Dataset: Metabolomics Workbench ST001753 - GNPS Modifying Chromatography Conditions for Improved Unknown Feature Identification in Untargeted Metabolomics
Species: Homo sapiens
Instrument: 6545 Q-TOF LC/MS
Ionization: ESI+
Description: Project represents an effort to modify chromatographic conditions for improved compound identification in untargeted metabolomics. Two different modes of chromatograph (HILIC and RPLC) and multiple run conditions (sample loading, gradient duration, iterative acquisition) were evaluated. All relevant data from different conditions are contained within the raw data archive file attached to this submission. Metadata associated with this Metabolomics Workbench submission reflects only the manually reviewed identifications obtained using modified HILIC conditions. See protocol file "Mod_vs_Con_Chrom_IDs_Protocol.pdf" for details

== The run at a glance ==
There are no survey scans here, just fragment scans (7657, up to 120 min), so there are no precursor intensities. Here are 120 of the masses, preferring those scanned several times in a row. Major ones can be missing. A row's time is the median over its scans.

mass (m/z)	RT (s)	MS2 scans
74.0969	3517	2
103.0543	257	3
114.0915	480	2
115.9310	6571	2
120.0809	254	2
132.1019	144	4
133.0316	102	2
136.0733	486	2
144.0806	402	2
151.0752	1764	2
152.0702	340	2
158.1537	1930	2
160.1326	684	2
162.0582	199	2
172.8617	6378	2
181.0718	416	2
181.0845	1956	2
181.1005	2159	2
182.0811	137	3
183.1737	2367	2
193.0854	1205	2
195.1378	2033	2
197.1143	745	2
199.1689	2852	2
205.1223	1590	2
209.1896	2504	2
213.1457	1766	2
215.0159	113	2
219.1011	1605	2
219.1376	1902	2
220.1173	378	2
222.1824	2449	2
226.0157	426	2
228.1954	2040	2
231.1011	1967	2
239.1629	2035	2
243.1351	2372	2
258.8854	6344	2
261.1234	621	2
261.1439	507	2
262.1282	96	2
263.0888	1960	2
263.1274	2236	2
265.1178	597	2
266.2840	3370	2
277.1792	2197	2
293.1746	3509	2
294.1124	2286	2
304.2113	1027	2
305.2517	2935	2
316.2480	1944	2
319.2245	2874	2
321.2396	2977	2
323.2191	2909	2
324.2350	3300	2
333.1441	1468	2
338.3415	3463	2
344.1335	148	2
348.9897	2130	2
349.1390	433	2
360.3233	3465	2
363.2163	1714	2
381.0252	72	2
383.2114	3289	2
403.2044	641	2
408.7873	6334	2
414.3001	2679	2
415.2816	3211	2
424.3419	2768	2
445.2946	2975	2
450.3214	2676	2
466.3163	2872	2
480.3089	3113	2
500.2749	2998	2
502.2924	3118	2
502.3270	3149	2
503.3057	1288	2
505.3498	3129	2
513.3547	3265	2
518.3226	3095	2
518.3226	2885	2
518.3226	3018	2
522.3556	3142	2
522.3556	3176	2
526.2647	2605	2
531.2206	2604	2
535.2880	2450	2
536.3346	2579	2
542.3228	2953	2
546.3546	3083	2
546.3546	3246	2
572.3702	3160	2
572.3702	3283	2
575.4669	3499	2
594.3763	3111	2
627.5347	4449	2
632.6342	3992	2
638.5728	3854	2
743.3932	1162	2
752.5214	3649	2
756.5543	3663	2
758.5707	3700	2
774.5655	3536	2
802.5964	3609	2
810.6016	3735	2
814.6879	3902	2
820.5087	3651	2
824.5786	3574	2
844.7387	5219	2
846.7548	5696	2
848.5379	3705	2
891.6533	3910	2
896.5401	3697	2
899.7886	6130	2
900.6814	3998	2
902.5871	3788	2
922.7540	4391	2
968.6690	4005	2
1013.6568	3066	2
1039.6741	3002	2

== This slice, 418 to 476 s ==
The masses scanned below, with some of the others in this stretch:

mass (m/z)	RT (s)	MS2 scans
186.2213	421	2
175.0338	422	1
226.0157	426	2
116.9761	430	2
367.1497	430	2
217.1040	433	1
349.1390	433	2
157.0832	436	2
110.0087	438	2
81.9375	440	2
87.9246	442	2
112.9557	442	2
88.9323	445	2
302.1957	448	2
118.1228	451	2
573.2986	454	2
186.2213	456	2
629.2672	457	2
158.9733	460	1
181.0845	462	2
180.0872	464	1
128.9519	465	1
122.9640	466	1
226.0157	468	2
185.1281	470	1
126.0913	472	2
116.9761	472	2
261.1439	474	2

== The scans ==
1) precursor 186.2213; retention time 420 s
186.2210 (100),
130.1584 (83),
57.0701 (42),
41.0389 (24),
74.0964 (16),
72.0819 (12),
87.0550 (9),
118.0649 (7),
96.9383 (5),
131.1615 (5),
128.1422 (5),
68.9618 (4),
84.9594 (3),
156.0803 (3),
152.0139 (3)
Tentative composition C12H28N+. This spectrum alone may not be enough to confirm it. (p = 0.84).
Fragment ions:
- 186.2210 precursor
- 130.1584 C8H20N+ (C4H8 lost)
- 128.1422 C8H18N+ (C4H10 lost)
- 74.0964 C4H12N+
- 57.0701 C4H9+
- 41.0389 C3H5+

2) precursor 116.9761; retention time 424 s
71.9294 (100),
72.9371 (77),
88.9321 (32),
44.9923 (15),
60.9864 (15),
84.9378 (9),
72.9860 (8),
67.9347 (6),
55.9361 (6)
Likely inorganic or metal-containing ion. (p = 0.80)

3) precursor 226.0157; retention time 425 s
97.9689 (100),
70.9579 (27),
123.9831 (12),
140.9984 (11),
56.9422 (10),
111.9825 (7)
Likely inorganic or metal-containing ion. (p = 0.80)

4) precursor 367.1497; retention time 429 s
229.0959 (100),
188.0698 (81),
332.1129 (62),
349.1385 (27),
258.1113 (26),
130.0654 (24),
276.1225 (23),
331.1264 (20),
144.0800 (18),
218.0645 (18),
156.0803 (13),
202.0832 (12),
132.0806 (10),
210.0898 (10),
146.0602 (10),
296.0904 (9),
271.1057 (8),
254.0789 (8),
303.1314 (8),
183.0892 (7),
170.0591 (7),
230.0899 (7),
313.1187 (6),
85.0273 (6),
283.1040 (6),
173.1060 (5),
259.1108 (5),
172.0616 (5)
[M+H]+ of C17H22N2O7; probably 1-beta-D-Glucopyranosyl-L-tryptophan, NC(Cc1cn(C2OC(CO)C(O)C(O)C2O)c2ccccc12)C(=O)O or a near isomer. (p = 0.84).
Fragment ions:
- 349.1385 C17H21N2O6+ (H2O lost)
- 332.1129 C17H18NO6+ (H2O + NH3 lost)
- 331.1264 C17H19N2O5+ (2 H2O lost)
- 313.1187 C17H17N2O4+ (3 H2O lost)
- 296.0904 C17H14NO4+
- 276.1225 C15H18NO4+ (C2H5NO3 lost)
- 271.1057 C15H15N2O3+
- 258.1113 C15H16NO3+
- 229.0959 C13H13N2O2+
- 218.0645 C8H12NO6+
- 210.0898 C14H12NO+
- 188.0698 C11H10NO2+
- 173.1060 C11H13N2+
- 170.0591 C11H8NO+
- 156.0803 C11H10N+
- 146.0602 C9H8NO+
- 144.0800 C10H10N+
- 132.0806 C9H10N+
- 130.0654 C9H8N+
- 85.0273 C4H5O2+

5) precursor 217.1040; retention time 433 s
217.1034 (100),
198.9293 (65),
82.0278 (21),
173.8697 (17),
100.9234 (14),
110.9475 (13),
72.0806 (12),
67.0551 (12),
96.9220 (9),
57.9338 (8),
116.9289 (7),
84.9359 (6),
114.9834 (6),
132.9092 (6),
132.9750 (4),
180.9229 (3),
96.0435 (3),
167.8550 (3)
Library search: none. Formula: undetermined. Low-mass fragments fit 82.0278 C4H4NO+, 72.0806 C4H10N+.

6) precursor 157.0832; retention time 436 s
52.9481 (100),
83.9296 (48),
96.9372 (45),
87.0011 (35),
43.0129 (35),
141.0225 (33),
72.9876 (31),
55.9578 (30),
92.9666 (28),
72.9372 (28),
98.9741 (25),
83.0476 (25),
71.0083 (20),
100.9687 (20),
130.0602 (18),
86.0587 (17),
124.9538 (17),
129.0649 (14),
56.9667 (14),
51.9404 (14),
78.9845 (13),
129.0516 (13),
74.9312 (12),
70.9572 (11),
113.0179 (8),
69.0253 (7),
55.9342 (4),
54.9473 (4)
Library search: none. Formula: undetermined. Neutral losses: C2H4 to 129.0516. Low-mass fragments fit 129.0649 C5H9N2O2+.

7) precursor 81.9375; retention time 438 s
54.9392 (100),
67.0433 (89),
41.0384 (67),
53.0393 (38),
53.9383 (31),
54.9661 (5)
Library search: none. Formula: undetermined.

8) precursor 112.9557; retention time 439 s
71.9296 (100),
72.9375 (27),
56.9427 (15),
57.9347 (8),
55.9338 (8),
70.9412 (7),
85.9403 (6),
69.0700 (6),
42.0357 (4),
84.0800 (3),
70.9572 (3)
Likely inorganic or metal-containing ion. (p = 0.80)

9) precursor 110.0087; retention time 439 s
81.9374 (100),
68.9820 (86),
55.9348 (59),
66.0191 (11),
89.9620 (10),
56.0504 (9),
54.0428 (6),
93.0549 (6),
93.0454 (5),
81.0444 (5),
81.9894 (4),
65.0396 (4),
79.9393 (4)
Likely inorganic or metal-containing ion. (p = 0.80)

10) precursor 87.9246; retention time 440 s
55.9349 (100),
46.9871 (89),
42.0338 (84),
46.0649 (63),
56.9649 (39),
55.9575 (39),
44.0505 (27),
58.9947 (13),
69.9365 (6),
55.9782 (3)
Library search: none. Formula: undetermined.

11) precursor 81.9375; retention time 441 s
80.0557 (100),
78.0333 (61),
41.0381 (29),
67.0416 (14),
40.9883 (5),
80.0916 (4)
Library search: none. Formula: undetermined.

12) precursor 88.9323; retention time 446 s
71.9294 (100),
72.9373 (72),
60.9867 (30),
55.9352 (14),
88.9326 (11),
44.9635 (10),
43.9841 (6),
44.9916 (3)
Likely inorganic or metal-containing ion. (p = 0.80)

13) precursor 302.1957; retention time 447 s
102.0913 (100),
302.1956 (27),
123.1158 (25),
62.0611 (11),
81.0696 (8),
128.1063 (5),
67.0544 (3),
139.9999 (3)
Tentatively CC1(C)CC(OC(=O)CCC(=O)O)CC(C)(C)N1CCO (C15H27NO5, [M+H]+). (p = 0.69).
Ranked candidates for C15H27NO5 [M+H]+:
- CC1(C)CC(OC(=O)CCC(=O)O)CC(C)(C)N1CCO 0.69
- not listed 0.31
Fragment ions:
- 302.1956 precursor
- 128.1063 C7H14NO+
- 123.1158 C9H15+
- 102.0913 C5H12NO+
- 81.0696 C6H9+

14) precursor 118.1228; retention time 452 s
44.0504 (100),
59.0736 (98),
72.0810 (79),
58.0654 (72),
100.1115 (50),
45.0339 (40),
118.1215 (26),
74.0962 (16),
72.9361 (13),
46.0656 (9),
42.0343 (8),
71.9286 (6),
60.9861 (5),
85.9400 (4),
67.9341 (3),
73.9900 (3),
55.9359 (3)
Likely N,N-Diethylethanolamine, CCN(CC)CCO (C6H15NO, [M+H]+). (p = 0.80). Class: Organonitrogen compounds.
Ranked candidates for C6H15NO [M+H]+:
- N,N-Diethylethanolamine, CCN(CC)CCO 0.80
- not listed 0.20
Fragment ions:
- 118.1215 precursor
- 100.1115 C6H14N+ (H2O lost)
- 74.0962 C4H12N+ (C2H4O lost)
- 72.0810 C4H10N+ (C2H6O lost)
- 58.0654 C3H8N+ (C3H8O lost)
- 46.0656 C2H8N+ (C4H8O lost)
- 45.0339 C2H5O+ (C4H11N lost)
- 44.0504 C2H6N+ (C4H10O lost)
- 42.0343 C2H4N+

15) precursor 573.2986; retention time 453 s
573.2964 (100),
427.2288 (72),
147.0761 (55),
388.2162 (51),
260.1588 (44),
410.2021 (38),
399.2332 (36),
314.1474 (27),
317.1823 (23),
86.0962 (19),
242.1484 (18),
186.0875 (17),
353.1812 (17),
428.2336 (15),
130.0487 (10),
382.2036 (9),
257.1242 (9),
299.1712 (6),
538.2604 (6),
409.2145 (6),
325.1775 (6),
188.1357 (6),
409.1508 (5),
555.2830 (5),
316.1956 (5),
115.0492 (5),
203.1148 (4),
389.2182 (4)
Tentatively CCC(C)C(NC(=O)CNC(=O)C(N)CCC(N)=O)C(=O)NC(C)C(=O)NCC(=O)NC(CCC(N)=O)C(=O)O or a related isomer (C23H40N8O9, [M+H]+). (p = 0.51). Class: Polypeptides.
Fragment ions:
- 573.2964 precursor
- 538.2604 C23H36N7O8+ (H2O + NH3 lost)
- 427.2288 C18H31N6O6+
- 410.2021 C18H28N5O6+
- 409.2145 C13H29N8O7+
- 382.2036 C12H28N7O7+
- 186.0875 C7H12N3O3+
- 147.0761 C5H11N2O3+
- 130.0487 C5H8NO3+
- 115.0492 C4H7N2O2+
- 86.0962 C5H12N+

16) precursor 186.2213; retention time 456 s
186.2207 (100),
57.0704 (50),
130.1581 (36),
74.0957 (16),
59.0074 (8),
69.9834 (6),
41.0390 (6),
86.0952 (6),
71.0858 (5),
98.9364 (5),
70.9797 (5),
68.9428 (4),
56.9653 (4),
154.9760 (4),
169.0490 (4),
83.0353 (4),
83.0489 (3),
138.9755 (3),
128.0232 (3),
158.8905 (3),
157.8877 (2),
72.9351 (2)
Tentative composition C12H28N+. This spectrum alone may not be enough to confirm it. (p = 0.84).
Fragment ions:
- 186.2207 precursor
- 130.1581 C8H20N+ (C4H8 lost)
- 74.0957 C4H12N+
- 71.0858 C5H11+
- 57.0704 C4H9+
- 41.0390 C3H5+

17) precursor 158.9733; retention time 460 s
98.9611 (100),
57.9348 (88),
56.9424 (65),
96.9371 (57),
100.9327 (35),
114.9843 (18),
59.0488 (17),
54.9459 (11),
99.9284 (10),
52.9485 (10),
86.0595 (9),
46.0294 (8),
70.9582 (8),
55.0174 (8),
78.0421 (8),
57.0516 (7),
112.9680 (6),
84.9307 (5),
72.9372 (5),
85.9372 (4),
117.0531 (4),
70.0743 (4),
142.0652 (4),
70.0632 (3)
Likely inorganic or metal-containing ion. (p = 0.80)

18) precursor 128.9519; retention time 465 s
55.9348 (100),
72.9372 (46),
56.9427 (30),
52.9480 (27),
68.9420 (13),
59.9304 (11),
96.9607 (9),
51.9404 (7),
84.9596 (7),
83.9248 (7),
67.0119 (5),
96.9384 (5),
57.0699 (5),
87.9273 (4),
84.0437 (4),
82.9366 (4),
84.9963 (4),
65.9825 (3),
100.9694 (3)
Likely inorganic or metal-containing ion. (p = 0.80)

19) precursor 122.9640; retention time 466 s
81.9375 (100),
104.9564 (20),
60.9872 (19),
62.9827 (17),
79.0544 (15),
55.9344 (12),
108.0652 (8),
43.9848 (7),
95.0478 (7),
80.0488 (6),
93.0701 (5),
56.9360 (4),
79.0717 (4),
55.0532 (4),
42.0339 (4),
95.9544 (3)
Likely inorganic or metal-containing ion. (p = 0.80)

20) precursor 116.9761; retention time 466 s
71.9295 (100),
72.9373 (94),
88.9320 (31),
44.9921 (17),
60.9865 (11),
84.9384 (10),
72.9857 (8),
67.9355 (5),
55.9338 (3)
Likely inorganic or metal-containing ion. (p = 0.80)

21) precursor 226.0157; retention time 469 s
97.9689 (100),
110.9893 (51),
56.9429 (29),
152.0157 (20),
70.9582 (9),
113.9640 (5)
Likely inorganic or metal-containing ion. (p = 0.80)

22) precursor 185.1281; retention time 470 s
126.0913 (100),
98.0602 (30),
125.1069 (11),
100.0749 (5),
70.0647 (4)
Tentatively N-[3-(2-oxopyrrolidin-1-yl)propyl]acetamide, CC(=O)NCCCN1CCCC1=O or a related isomer (C9H16N2O2, [M+H]+). (p = 0.52). Class: Pyrrolidines.
Ranked candidates for C9H16N2O2 [M+H]+:
- N-[3-(2-oxopyrrolidin-1-yl)propyl]acetamide, CC(=O)NCCCN1CCCC1=O 0.46
- not listed 0.54
Fragment ions:
- 126.0913 C7H12NO+ (C2H5NO lost)
- 125.1069 C7H13N2+ (C2H4O2 lost)
- 100.0749 C5H10NO+ (C4H7NO lost)
- 98.0602 C5H8NO+ (C4H9NO lost)
- 70.0647 C4H8N+

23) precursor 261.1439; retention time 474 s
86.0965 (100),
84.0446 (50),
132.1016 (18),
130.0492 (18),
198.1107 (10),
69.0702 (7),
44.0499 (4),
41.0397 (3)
Tentatively 2-[[(4S)-4-amino-4-carboxybutanoyl]amino]hexanoic acid, CCCCC(NC(=O)CCC(N)C(=O)O)C(=O)O or a related isomer (C11H20N2O5, [M+H]+). (p = 0.51). Class: Carboxylic acids and derivatives.
Fragment ions:
- 132.1016 C6H14NO2+
- 130.0492 C5H8NO3+
- 86.0965 C5H12N+
- 84.0446 C4H6NO+
- 69.0702 C5H9+
- 44.0499 C2H6N+

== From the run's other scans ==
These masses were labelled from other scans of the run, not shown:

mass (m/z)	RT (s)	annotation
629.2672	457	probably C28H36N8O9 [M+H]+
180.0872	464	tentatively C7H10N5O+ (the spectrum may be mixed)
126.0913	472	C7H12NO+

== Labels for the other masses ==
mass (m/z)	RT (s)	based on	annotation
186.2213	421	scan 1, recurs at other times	tentatively C12H28N+ (perhaps background, or a peak's tail)
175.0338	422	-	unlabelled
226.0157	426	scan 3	probably an inorganic or metal-containing ion
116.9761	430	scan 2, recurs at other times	probably an inorganic or metal-containing ion (perhaps background, or a peak's tail)
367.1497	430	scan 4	likely 1-beta-D-Glucopyranosyl-L-tryptophan or an isomer, C17H22N2O7 [M+H]+
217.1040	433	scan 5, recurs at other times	unlabelled (perhaps background, or a peak's tail)
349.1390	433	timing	probably [M+H-H2O]+ of the molecule that gives 367.1497 (likely 1-beta-D-Glucopyranosyl-L-tryptophan or an isomer)
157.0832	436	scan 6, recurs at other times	unlabelled (perhaps background, or a peak's tail)
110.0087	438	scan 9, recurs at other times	probably an inorganic or metal-containing ion (perhaps background, or a peak's tail)
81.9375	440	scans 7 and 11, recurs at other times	unlabelled (perhaps background, or a peak's tail)
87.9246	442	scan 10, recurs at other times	unlabelled (perhaps background, or a peak's tail)
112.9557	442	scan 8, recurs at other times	probably an inorganic or metal-containing ion (perhaps background, or a peak's tail)
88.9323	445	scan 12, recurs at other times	probably an inorganic or metal-containing ion (perhaps background, or a peak's tail)
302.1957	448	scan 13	tentatively CC1(C)CC(OC(=O)CCC(=O)O)CC(C)(C)N1CCO, C15H27NO5 [M+H]+, usually a lab contaminant
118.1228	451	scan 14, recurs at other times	likely N,N-Diethylethanolamine, C6H15NO [M+H]+, usually a lab contaminant (perhaps background, or a peak's tail)
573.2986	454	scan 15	tentatively CCC(C)C(NC(=O)CNC(=O)C(N)CCC(N)=O)C(=O)NC(C)C(=O)NCC(=O)NC(CCC(N)=O)C(=O)O or an isomer, C23H40N8O9 [M+H]+
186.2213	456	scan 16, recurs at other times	tentatively C12H28N+ (perhaps background, or a peak's tail)
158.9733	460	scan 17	probably an inorganic or metal-containing ion
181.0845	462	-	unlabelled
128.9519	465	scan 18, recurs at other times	probably an inorganic or metal-containing ion (perhaps background, or a peak's tail)
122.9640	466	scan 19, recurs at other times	probably an inorganic or metal-containing ion (perhaps background, or a peak's tail)
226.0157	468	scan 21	probably an inorganic or metal-containing ion
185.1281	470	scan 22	tentatively N-[3-(2-oxopyrrolidin-1-yl)propyl]acetamide or an isomer, C9H16N2O2 [M+H]+
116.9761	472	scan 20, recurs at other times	probably an inorganic or metal-containing ion (perhaps background, or a peak's tail)
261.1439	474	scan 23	tentatively 2-[[(4S)-4-amino-4-carboxybutanoyl]amino]hexanoic acid or an isomer, C11H20N2O5 [M+H]+

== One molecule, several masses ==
- At 430 s, 2 masses probably come from one molecule, likely 1-beta-D-Glucopyranosyl-L-tryptophan or an isomer (C17H22N2O7): 367.1497 [M+H]+ and 349.1390 [M+H-H2O]+.